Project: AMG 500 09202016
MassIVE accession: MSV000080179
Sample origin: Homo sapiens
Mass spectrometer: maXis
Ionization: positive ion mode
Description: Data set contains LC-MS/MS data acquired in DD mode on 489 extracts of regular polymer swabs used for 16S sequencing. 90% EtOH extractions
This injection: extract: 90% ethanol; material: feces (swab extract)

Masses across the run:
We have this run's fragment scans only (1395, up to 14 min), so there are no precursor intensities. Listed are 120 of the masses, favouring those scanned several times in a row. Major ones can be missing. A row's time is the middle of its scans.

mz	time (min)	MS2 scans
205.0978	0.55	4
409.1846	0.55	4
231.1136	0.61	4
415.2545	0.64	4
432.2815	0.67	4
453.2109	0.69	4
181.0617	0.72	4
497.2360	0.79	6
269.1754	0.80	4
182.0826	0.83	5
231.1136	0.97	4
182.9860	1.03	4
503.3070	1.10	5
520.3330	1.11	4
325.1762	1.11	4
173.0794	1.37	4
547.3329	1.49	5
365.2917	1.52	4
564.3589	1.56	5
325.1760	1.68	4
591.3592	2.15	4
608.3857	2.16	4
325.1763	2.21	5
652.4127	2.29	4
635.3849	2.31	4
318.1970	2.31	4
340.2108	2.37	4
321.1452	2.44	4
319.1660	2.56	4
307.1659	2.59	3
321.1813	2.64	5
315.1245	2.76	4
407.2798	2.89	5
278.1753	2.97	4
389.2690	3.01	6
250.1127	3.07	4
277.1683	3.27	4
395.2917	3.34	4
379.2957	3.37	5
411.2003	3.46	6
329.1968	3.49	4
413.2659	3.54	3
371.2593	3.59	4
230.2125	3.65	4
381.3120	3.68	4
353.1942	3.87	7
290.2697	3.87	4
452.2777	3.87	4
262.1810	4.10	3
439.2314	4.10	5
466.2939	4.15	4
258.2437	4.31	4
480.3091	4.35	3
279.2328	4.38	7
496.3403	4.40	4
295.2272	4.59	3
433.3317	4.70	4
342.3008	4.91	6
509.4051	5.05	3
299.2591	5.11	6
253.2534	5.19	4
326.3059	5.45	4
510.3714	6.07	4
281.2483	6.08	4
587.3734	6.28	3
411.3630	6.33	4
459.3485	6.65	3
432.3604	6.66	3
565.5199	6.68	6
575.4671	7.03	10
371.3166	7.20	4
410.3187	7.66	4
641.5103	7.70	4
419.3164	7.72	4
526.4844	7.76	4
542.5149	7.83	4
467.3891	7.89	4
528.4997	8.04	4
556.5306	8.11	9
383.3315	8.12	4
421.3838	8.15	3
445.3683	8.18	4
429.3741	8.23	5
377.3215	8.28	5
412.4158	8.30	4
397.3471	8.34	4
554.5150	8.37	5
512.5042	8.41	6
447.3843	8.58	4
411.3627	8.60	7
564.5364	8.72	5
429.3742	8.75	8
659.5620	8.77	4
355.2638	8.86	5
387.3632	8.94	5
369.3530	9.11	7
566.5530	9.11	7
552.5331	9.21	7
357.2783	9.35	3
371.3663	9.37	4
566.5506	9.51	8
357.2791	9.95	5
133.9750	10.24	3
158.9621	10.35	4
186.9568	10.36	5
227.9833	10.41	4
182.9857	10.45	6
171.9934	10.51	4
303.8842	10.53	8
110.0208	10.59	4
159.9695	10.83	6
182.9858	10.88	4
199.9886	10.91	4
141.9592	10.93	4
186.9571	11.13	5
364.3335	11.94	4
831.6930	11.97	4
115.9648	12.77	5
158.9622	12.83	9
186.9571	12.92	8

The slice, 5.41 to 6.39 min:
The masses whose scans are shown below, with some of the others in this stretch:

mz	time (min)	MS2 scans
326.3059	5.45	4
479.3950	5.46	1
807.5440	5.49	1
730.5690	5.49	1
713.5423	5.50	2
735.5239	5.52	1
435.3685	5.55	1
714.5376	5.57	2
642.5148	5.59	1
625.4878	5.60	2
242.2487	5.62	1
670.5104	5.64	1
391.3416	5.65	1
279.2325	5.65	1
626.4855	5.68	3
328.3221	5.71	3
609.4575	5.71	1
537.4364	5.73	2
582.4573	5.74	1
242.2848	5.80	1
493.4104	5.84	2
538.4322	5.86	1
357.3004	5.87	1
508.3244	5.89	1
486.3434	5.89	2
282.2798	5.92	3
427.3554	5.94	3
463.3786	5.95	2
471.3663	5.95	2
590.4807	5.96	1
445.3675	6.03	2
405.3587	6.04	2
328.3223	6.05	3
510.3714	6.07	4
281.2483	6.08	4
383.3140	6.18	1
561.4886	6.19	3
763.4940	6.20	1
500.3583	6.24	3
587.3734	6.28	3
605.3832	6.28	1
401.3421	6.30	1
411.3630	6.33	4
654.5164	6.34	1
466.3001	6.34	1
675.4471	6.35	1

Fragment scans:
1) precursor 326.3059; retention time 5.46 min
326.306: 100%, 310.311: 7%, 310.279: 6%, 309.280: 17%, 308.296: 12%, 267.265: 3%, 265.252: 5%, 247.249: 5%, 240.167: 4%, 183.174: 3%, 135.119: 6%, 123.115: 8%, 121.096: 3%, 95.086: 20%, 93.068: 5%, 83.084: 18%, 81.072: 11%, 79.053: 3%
A weak lead: NAE 18:1, C20H39NO2, [M+H]+.

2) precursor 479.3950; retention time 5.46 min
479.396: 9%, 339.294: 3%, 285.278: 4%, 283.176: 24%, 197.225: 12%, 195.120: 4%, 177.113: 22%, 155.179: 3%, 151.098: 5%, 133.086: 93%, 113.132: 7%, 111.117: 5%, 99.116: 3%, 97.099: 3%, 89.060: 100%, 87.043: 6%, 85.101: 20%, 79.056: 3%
Ion C26H55O7+, likely [M+H]+ of C26H54O7; structure open. Confidence 0.95. Likely class: Organooxygen compounds.
Assigned peaks:
  m/z 85.101 C6H13+
  m/z 111.117 C8H15+
  m/z 113.132 C8H17+
  m/z 151.098 C6H15O4+
  m/z 283.176 C12H27O7+
  m/z 479.396 C26H55O7+ (precursor)
Candidates for C26H54O7 [M+H]+, with the chance of each:
  3,6,9,12,15,18-Hexaoxadotriacontan-1-ol, CCCCCCCCCCCCCCOCCOCCOCCOCCOCCOCCO (47%)
  not listed (53%)

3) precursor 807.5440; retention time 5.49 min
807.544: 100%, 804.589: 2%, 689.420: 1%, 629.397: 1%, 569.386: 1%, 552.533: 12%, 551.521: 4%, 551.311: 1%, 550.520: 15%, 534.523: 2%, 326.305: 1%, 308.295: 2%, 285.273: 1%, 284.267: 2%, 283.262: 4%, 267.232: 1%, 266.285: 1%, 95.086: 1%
Best ion formula, uncertain: C40H80NaO14+. This ion alone may not settle the call.

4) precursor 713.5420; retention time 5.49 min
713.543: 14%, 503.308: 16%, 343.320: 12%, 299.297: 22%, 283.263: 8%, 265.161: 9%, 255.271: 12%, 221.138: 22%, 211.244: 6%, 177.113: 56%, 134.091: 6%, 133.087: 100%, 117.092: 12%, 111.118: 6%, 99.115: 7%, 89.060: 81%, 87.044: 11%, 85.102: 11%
Ion C37H77O12+, likely [M+H]+ of C37H76O12; structure open. Confidence 0.90. Likely class: Organooxygen compounds.
Assigned peaks:
  m/z 85.102 C6H13+
  m/z 87.044 C4H7O2+
  m/z 89.060 C4H9O2+
  m/z 111.118 C8H15+
  m/z 117.092 C6H13O2+
  m/z 133.087 C6H13O3+
  m/z 177.113 C8H17O4+
  m/z 221.138 C10H21O5+
  m/z 283.263 C18H35O2+
  m/z 299.297 C19H39O2+
  m/z 503.308 C22H47O12+
  m/z 713.543 C37H77O12+ (precursor)
Candidates for C37H76O12 [M+H]+, with the chance of each:
  CCCCCCCCCCCCCCCOCCOCCOCCOCCOCCOCCOCCOCCOCCOCCOCCO (43%)
  not listed (57%)

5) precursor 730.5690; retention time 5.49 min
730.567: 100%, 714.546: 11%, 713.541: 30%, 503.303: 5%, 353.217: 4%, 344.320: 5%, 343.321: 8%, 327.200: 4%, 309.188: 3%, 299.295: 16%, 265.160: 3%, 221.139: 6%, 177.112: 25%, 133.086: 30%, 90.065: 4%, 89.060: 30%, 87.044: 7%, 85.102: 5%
Comes out with scan 4, and the two masses fit one molecule, C37H76O12, as [M+H]+ there and [M+NH4]+ here. Tentatively CCCCCCCCCCCCCCCOCCOCCOCCOCCOCCOCCOCCOCCOCCOCCOCCO or a related isomer (C37H76O12, [M+NH4]+). Confidence 0.51. Likely class: Organooxygen compounds.
Assigned peaks:
  m/z 85.102 C6H13+
  m/z 87.044 C4H7O2+
  m/z 89.060 C4H9O2+
  m/z 133.086 C6H13O3+
  m/z 177.112 C8H17O4+
  m/z 221.139 C10H21O5+
  m/z 265.160 C19H21O+
  m/z 299.295 C19H39O2+
  m/z 343.321 C21H43O3+
  m/z 353.217 C16H33O8+
  m/z 713.541 C37H77O12+ loss of NH3
  m/z 730.567 C37H80NO12+ (precursor)
Candidates for C37H76O12 [M+NH4]+, with the chance of each:
  CCCCCCCCCCCCCCCOCCOCCOCCOCCOCCOCCOCCOCCOCCOCCOCCO (41%)
  not listed (59%)

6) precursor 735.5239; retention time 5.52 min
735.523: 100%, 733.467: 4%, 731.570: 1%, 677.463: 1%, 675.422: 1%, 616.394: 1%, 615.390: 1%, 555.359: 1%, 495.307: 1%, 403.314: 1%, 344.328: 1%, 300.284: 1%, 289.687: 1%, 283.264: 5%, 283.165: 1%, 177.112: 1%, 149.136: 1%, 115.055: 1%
Comes out with scan 5, and the two masses fit one molecule, C37H76O12, as [M+NH4]+ there and [M+Na]+ here. So this ion is probably C37H76NaO12+.

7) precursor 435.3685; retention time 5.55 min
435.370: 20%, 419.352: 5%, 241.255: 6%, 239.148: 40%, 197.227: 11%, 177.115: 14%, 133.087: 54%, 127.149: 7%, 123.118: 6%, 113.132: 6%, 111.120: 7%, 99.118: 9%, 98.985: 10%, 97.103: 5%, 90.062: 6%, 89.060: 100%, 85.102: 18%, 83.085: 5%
Tentatively CCCCCCCCCCCCCCOCCOCCOCCOCCOCCO or a related isomer (C24H50O6, [M+H]+). Confidence 0.51. Likely class: Organooxygen compounds. This scan alone may not settle the call.
Assigned peaks:
  m/z 85.102 C6H13+
  m/z 99.118 C7H15+
  m/z 113.132 C8H17+
  m/z 123.118 C9H15+
  m/z 127.149 C9H19+
  m/z 197.227 C14H29+
  m/z 435.370 C24H51O6+ (precursor)
Candidates for C24H50O6 [M+H]+, with the chance of each:
  CCCCCCCCCCCCCCOCCOCCOCCOCCOCCO (40%)
  not listed (60%)

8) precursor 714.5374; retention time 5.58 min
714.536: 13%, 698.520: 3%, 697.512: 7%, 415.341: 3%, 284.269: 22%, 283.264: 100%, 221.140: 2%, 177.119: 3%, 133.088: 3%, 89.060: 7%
[M+NH4]+ of C36H72O12; probably CCCCCCCCCCCCCCCC(=O)OCCOCCOCCOCCOCCOCCOCCOCCOCCOCCO or a near isomer. Confidence 0.72. Likely class: Fatty Acyls.
Assigned peaks:
  m/z 89.060 C4H9O2+
  m/z 283.264 C18H35O2+
  m/z 697.512 C36H73O12+ loss of NH3
  m/z 714.536 C36H76NO12+ (precursor)

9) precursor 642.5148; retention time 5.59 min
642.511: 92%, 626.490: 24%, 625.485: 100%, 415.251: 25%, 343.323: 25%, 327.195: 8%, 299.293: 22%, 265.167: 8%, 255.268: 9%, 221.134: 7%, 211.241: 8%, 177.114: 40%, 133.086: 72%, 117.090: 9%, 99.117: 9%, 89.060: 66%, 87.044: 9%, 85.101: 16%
Small ions: 133.086 C6H13O3+, 99.117 C7H15+, 89.060 C4H9O2+, 85.101 C6H13+. Commonly read as 133.086 (polyethylene glycol unit), 89.060 (polyethylene glycol unit), though other structures fit. Formula: undetermined. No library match.

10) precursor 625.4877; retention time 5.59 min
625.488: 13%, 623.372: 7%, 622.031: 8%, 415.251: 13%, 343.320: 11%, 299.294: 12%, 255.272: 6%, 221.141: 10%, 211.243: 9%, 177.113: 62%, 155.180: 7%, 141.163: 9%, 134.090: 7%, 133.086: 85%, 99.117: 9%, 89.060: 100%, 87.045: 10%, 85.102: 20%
Tentatively CCCCCCCCCCCCCCCOCCOCCOCCOCCOCCOCCOCCOCCOCCO or a related isomer (C33H68O10, [M+H]+). Confidence 0.51. Likely class: Organooxygen compounds.
Assigned peaks:
  m/z 85.102 C6H13+
  m/z 87.045 C4H7O2+
  m/z 89.060 C4H9O2+
  m/z 99.117 C7H15+
  m/z 133.086 C6H13O3+
  m/z 155.180 C11H23+
  m/z 177.113 C8H17O4+
  m/z 211.243 C15H31+
  m/z 299.294 C19H39O2+
  m/z 625.488 C33H69O10+ (precursor)
Candidates for C33H68O10 [M+H]+, with the chance of each:
  CCCCCCCCCCCCCCCOCCOCCOCCOCCOCCOCCOCCOCCOCCO (37%)
  not listed (63%)

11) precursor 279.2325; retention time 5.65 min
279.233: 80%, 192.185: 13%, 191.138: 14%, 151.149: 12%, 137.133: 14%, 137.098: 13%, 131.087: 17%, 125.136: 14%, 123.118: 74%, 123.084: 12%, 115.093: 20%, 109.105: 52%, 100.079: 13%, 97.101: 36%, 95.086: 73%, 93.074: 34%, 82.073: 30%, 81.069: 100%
Ion formula C18H31O2+; adduct and structure open. This scan alone may not settle the call. Confidence 0.98.
Assigned peaks:
  m/z 81.069 C6H9+
  m/z 95.086 C7H11+
  m/z 97.101 C7H13+
  m/z 123.118 C9H15+
  m/z 137.133 C10H17+
  m/z 151.149 C11H19+
  m/z 279.233 C18H31O2+ (precursor)

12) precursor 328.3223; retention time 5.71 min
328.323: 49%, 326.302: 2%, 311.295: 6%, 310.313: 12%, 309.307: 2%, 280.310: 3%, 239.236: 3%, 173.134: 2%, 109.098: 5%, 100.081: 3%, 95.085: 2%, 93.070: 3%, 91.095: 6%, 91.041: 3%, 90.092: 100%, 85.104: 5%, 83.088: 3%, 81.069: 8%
Ion C20H42NO2+, likely [M+H]+ of C20H41NO2; structure open. This scan alone may not settle the call. Confidence 0.74.
Assigned peaks:
  m/z 81.069 C6H9+
  m/z 90.092 C4H12NO+
  m/z 310.313 C20H40NO+ loss of H2O
  m/z 311.295 C20H39O2+ loss of NH3
  m/z 328.323 C20H42NO2+ (precursor)
Candidates for C20H41NO2 [M+H]+, with the chance of each:
  N-(3-hydroxybutyl)hexadecanamide, CCCCCCCCCCCCCCCC(=O)NCCC(C)O (8%)
  N-(2-hydroxybutyl)hexadecanamide, CCCCCCCCCCCCCCCC(=O)NCC(O)CC (5%)
  N-(4-hydroxybutyl)hexadecanamide, CCCCCCCCCCCCCCCC(=O)NCCCCO (5%)
  not listed (82%)

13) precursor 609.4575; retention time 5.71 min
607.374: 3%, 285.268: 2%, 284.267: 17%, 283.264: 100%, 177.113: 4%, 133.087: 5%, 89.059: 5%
[M+H]+ of C32H64O10; probably CCCCCCCCCCCCCCCC(=O)OCCOCCOCCOCCOCCOCCOCCOCCO or a near isomer. Confidence 0.73. Likely class: Fatty Acyls.
Assigned peaks:
  m/z 89.059 C4H9O2+
  m/z 133.087 C6H13O3+
  m/z 283.264 C18H35O2+

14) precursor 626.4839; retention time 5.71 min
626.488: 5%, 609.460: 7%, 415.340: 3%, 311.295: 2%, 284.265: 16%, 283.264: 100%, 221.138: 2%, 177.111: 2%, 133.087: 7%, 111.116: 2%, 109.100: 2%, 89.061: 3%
Comes out with scan 13, and together they fit one molecule, C32H64O10, as [M+H]+ there and [M+NH4]+ here. Tentatively CCCCCCCCCCCCCCCC(=O)OCCOCCOCCOCCOCCOCCOCCOCCO or a related isomer (C32H64O10, [M+NH4]+). Confidence 0.67. Likely class: Fatty Acyls.
Assigned peaks:
  m/z 133.087 C6H13O3+
  m/z 283.264 C18H35O2+
  m/z 609.460 C32H65O10+ loss of NH3
  m/z 626.488 C32H68NO10+ (precursor)

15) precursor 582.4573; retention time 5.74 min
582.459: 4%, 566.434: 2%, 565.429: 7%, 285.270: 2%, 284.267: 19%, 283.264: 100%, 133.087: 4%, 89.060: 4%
[M+NH4]+ of C30H60O9; probably CCCCCCCCCCCCCCCC(=O)OCCOCCOCCOCCOCCOCCOCCO or a near isomer. Confidence 0.75. Likely class: Fatty Acyls.
Assigned peaks:
  m/z 283.264 C18H35O2+
  m/z 582.459 C30H64NO9+ (precursor)

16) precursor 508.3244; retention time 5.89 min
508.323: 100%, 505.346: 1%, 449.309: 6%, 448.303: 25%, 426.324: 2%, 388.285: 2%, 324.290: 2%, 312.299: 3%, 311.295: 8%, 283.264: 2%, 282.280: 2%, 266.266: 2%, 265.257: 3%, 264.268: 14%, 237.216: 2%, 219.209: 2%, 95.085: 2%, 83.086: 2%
Precursor loses C2H4O2 to 448.303. Small ions: 83.086 C6H11+. Formula candidates: C26H47NNaO7+ 0.10. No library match.

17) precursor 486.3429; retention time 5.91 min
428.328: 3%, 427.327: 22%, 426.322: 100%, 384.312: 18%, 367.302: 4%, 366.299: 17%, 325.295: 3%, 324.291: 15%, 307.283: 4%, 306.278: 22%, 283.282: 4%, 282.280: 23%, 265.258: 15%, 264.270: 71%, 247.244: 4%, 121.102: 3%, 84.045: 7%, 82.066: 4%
Tentatively [(2S,3S,4R)-2-acetamido-3,4-diacetyloxyoctadecyl] acetate, CCCCCCCCCCCCCCC(OC(C)=O)C(OC(C)=O)C(COC(C)=O)NC(C)=O or a related isomer (C26H47NO7, [M+H]+). Confidence 0.59. Likely class: Carboxylic acids and derivatives.
Assigned peaks:
  m/z 82.066 C5H8N+
  m/z 84.045 C4H6NO+
  m/z 264.270 C18H34N+
  m/z 282.280 C18H36NO+
  m/z 324.291 C20H38NO2+
  m/z 384.312 C22H42NO4+
  m/z 426.322 C24H44NO5+ loss of C2H4O2

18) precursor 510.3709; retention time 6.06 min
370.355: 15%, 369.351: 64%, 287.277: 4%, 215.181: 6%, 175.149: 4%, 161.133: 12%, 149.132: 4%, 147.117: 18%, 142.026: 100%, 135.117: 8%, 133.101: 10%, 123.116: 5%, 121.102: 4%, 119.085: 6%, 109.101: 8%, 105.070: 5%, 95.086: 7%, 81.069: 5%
[M+H]+ of C29H52NO4P; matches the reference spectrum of CC(C)CCCC(C)C1CCC2C3CC=C4CC(OP(=O)(O)OCCN)CCC4(C)C3CCC12C. Stereochemistry is not determined.
Assigned peaks:
  m/z 95.086 C7H11+
  m/z 105.070 C8H9+
  m/z 109.101 C8H13+
  m/z 119.085 C9H11+
  m/z 121.102 C9H13+
  m/z 133.101 C10H13+
  m/z 135.117 C10H15+
  m/z 142.026 C2H9NO4P+
  m/z 147.117 C11H15+
  m/z 161.133 C12H17+
  m/z 175.149 C13H19+
  m/z 215.181 C16H23+

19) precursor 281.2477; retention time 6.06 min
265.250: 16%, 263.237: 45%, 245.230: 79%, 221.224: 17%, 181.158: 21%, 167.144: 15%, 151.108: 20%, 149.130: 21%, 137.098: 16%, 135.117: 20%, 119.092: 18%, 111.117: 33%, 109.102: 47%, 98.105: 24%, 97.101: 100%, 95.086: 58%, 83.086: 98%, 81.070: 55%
Ion formula C18H33O2+; adduct and structure open. Confidence 1.00.
Assigned peaks:
  m/z 81.070 C6H9+
  m/z 83.086 C6H11+
  m/z 95.086 C7H11+
  m/z 97.101 C7H13+
  m/z 109.102 C8H13+
  m/z 111.117 C8H15+
  m/z 135.117 C10H15+
  m/z 167.144 C11H19O+
  m/z 263.237 C18H31O+ loss of H2O

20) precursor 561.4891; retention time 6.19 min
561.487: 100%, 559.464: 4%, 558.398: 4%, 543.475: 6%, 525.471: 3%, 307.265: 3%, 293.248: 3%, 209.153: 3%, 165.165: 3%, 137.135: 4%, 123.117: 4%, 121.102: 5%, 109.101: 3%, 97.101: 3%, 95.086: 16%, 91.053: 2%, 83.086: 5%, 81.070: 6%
Ion formula C36H65O4+; adduct and structure open. Confidence 1.00. Likely class: Fatty Acyls.
Assigned peaks:
  m/z 81.070 C6H9+
  m/z 83.086 C6H11+
  m/z 95.086 C7H11+
  m/z 97.101 C7H13+
  m/z 109.101 C8H13+
  m/z 121.102 C9H13+
  m/z 123.117 C9H15+
  m/z 165.165 C12H21+
  m/z 293.248 C19H33O2+
  m/z 307.265 C20H35O2+
  m/z 561.487 C36H65O4+ (precursor)

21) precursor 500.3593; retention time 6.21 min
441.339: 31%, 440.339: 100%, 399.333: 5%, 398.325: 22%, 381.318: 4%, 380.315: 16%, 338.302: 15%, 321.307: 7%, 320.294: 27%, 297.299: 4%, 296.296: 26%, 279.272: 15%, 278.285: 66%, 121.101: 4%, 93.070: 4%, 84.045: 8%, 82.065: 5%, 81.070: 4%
Ion C27H50NO7+, likely [M+H]+ of C27H49NO7; structure open. Confidence 0.95.
Assigned peaks:
  m/z 82.065 C5H8N+
  m/z 84.045 C4H6NO+
  m/z 93.070 C7H9+
  m/z 121.101 C9H13+
  m/z 278.285 C19H36N+
  m/z 296.296 C19H38NO+
  m/z 440.339 C25H46NO5+ loss of C2H4O2
Candidates for C27H49NO7 [M+H]+, with the chance of each:
  CCCCCCCCCCCCCCCC(OC(C)=O)C(OC(C)=O)C(COC(C)=O)NC(C)=O (in silico) (15%)
  not listed (85%)

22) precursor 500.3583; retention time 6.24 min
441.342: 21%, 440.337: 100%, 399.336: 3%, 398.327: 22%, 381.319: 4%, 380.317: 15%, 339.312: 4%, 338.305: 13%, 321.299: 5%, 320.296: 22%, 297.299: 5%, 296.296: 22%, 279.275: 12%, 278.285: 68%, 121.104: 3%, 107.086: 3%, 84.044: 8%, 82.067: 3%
Ion C27H50NO7+, likely [M+H]+ of C27H49NO7; structure open. Confidence 0.96. Likely class: Carboxylic acids and derivatives.
Assigned peaks:
  m/z 84.044 C4H6NO+
  m/z 278.285 C19H36N+
  m/z 296.296 C19H38NO+
  m/z 320.296 C21H38NO+
  m/z 380.317 C23H42NO3+
  m/z 398.327 C23H44NO4+
  m/z 440.337 C25H46NO5+ loss of C2H4O2
Candidates for C27H49NO7 [M+H]+, with the chance of each:
  CCCCCCCCCCCCCCCC(OC(C)=O)C(OC(C)=O)C(COC(C)=O)NC(C)=O (in silico) (15%)
  not listed (85%)

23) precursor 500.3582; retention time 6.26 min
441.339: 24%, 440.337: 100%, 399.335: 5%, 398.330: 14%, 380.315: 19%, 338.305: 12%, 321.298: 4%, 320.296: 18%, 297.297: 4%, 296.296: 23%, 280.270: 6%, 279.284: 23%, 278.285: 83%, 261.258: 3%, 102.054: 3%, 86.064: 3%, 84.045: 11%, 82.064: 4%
Precursor loses C2H4O2 to 440.337, C6H10O5 to 338.305, C6H12O6 to 320.296. Small ions: 84.045 C4H6NO+. Formula: undetermined. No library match.

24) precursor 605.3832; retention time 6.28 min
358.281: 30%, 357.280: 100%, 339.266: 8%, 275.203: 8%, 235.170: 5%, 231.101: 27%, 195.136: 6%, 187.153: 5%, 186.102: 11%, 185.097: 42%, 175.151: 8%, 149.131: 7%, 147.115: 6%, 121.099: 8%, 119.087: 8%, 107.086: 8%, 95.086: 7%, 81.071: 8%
Small ions: 107.086 C8H11+, 95.086 C7H11+. Formula: undetermined. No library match.

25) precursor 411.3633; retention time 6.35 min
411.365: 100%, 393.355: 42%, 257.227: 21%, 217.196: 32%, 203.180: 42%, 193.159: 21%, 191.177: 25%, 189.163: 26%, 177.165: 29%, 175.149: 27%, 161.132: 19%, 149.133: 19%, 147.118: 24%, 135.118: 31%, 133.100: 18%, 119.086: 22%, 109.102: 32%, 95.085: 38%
Ion formula C29H47O+; adduct and structure open. Confidence 0.98.
Assigned peaks:
  m/z 95.085 C7H11+
  m/z 109.102 C8H13+
  m/z 119.086 C9H11+
  m/z 135.118 C10H15+
  m/z 149.133 C11H17+
  m/z 161.132 C12H17+
  m/z 175.149 C13H19+
  m/z 177.165 C13H21+
  m/z 189.163 C14H21+
  m/z 193.159 C13H21O+
  m/z 203.180 C15H23+
  m/z 217.196 C16H25+
  m/z 257.227 C19H29+
  m/z 411.365 C29H47O+ (precursor)
Candidates, with the chance of each:
  CC1(C)CCC2CCC3(C)C(=CCC4C5(C)CCC(=O)C(C)(C)C5CCC43C)C2C1 as [M+H]+ (9%)
  CC1(C)CCC2(C)CCC3(C)C(=CCC4C5(C)CCC(O)C(C)(O)C5CCC43C)C2C1 as [M+H-H2O]+ (5%)
  not listed (86%)

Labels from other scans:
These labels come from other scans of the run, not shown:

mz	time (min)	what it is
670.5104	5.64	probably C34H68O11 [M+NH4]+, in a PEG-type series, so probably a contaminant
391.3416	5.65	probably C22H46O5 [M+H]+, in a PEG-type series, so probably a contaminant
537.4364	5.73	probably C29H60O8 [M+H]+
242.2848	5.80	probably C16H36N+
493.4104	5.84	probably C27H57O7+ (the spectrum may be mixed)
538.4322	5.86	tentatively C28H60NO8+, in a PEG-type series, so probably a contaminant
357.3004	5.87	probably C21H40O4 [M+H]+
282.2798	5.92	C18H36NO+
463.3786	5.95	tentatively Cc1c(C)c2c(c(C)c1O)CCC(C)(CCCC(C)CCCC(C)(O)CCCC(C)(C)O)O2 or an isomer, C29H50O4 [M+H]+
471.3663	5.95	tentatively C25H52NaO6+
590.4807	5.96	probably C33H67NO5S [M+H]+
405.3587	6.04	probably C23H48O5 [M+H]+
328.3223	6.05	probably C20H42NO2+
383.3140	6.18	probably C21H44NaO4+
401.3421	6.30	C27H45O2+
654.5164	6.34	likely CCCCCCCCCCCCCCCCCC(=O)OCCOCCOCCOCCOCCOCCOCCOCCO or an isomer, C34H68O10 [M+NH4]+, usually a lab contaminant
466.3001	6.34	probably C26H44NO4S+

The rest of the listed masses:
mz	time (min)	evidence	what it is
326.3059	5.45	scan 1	tentatively NAE 18:1, C20H39NO2 [M+H]+
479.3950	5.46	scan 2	probably C26H54O7 [M+H]+, in a PEG-type series, so probably a contaminant
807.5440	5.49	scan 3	tentatively C40H80NaO14+
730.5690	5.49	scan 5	tentatively CCCCCCCCCCCCCCCOCCOCCOCCOCCOCCOCCOCCOCCOCCOCCOCCO or an isomer, C37H76O12 [M+NH4]+, usually a lab contaminant
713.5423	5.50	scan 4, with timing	probably [M+H]+ of the molecule that gives 730.5690 (C37H76O12), usually a lab contaminant
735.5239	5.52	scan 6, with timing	probably [M+Na]+ of the molecule that gives 730.5690 (C37H76O12), usually a lab contaminant
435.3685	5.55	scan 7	tentatively CCCCCCCCCCCCCCOCCOCCOCCOCCOCCO or an isomer, C24H50O6 [M+H]+, usually a lab contaminant
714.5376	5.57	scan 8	likely CCCCCCCCCCCCCCCC(=O)OCCOCCOCCOCCOCCOCCOCCOCCOCCOCCO or an isomer, C36H72O12 [M+NH4]+, usually a lab contaminant
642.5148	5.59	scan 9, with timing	probably [M+NH4]+ of the molecule that gives 625.4878 (tentatively CCCCCCCCCCCCCCCOCCOCCOCCOCCOCCOCCOCCOCCOCCO or an isomer), usually a lab contaminant
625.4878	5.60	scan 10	tentatively CCCCCCCCCCCCCCCOCCOCCOCCOCCOCCOCCOCCOCCOCCO or an isomer, C33H68O10 [M+H]+, usually a lab contaminant
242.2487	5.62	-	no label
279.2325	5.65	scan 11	probably C18H31O2+
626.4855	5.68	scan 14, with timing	probably [M+NH4]+ of the molecule that gives 609.4575 (C32H64O10), usually a lab contaminant
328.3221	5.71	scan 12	probably C20H41NO2 [M+H]+
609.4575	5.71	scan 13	likely CCCCCCCCCCCCCCCC(=O)OCCOCCOCCOCCOCCOCCOCCOCCO or an isomer, C32H64O10 [M+H]+, usually a lab contaminant
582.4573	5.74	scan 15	likely CCCCCCCCCCCCCCCC(=O)OCCOCCOCCOCCOCCOCCOCCO or an isomer, C30H60O9 [M+NH4]+, usually a lab contaminant
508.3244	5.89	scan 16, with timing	probably [M+Na]+ of the molecule that gives 486.3434 (C26H47NO7)
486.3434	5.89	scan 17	tentatively [(2S,3S,4R)-2-acetamido-3,4-diacetyloxyoctadecyl] acetate or an isomer, C26H47NO7 [M+H]+
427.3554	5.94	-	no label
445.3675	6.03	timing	probably [M+H-H2O]+ of the molecule that gives 463.3786 (C29H50O4)
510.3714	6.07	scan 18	putatively CC(C)CCCC(C)C1CCC2C3CC=C4CC(OP(=O)(O)OCCN)CCC4(C)C3CCC12C, C29H52NO4P [M+H]+
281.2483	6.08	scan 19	C18H33O2+
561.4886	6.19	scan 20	C36H65O4+
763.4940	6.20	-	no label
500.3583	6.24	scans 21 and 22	probably C27H49NO7 [M+H]+
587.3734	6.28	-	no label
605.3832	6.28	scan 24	no label
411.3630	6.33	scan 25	C29H47O+
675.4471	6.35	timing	probably [M+K]+ of the molecule that gives 654.5164 (C34H68O10), usually a lab contaminant

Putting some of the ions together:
- At 5.49 min, 3 masses probably come from one molecule, tentatively CCCCCCCCCCCCCCCOCCOCCOCCOCCOCCOCCOCCOCCOCCOCCOCCO or an isomer (C37H76O12), usually a lab contaminant: 730.5690 [M+NH4]+, 713.5423 [M+H]+ and 735.5239 [M+Na]+.
- At 5.60 min, 2 masses probably come from one molecule, tentatively CCCCCCCCCCCCCCCOCCOCCOCCOCCOCCOCCOCCOCCOCCO or an isomer (C33H68O10), usually a lab contaminant: 625.4878 [M+H]+ and 642.5148 [M+NH4]+.
- At 5.71 min, 2 masses probably come from one molecule, likely CCCCCCCCCCCCCCCC(=O)OCCOCCOCCOCCOCCOCCOCCOCCO or an isomer (C32H64O10), usually a lab contaminant: 609.4575 [M+H]+ and 626.4855 [M+NH4]+.
- At 5.89 min, 2 masses probably come from one molecule, tentatively [(2S,3S,4R)-2-acetamido-3,4-diacetyloxyoctadecyl] acetate or an isomer (C26H47NO7): 486.3434 [M+H]+ and 508.3244 [M+Na]+.
- At 5.95 min, 2 masses probably come from one molecule, tentatively Cc1c(C)c2c(c(C)c1O)CCC(C)(CCCC(C)CCCC(C)(O)CCCC(C)(C)O)O2 or an isomer (C29H50O4): 463.3786 [M+H]+ and 445.3675 [M+H-H2O]+.
- At 6.34 min, 2 masses probably come from one molecule, likely CCCCCCCCCCCCCCCCCC(=O)OCCOCCOCCOCCOCCOCCOCCOCCO or an isomer (C34H68O10), usually a lab contaminant: 654.5164 [M+NH4]+ and 675.4471 [M+K]+.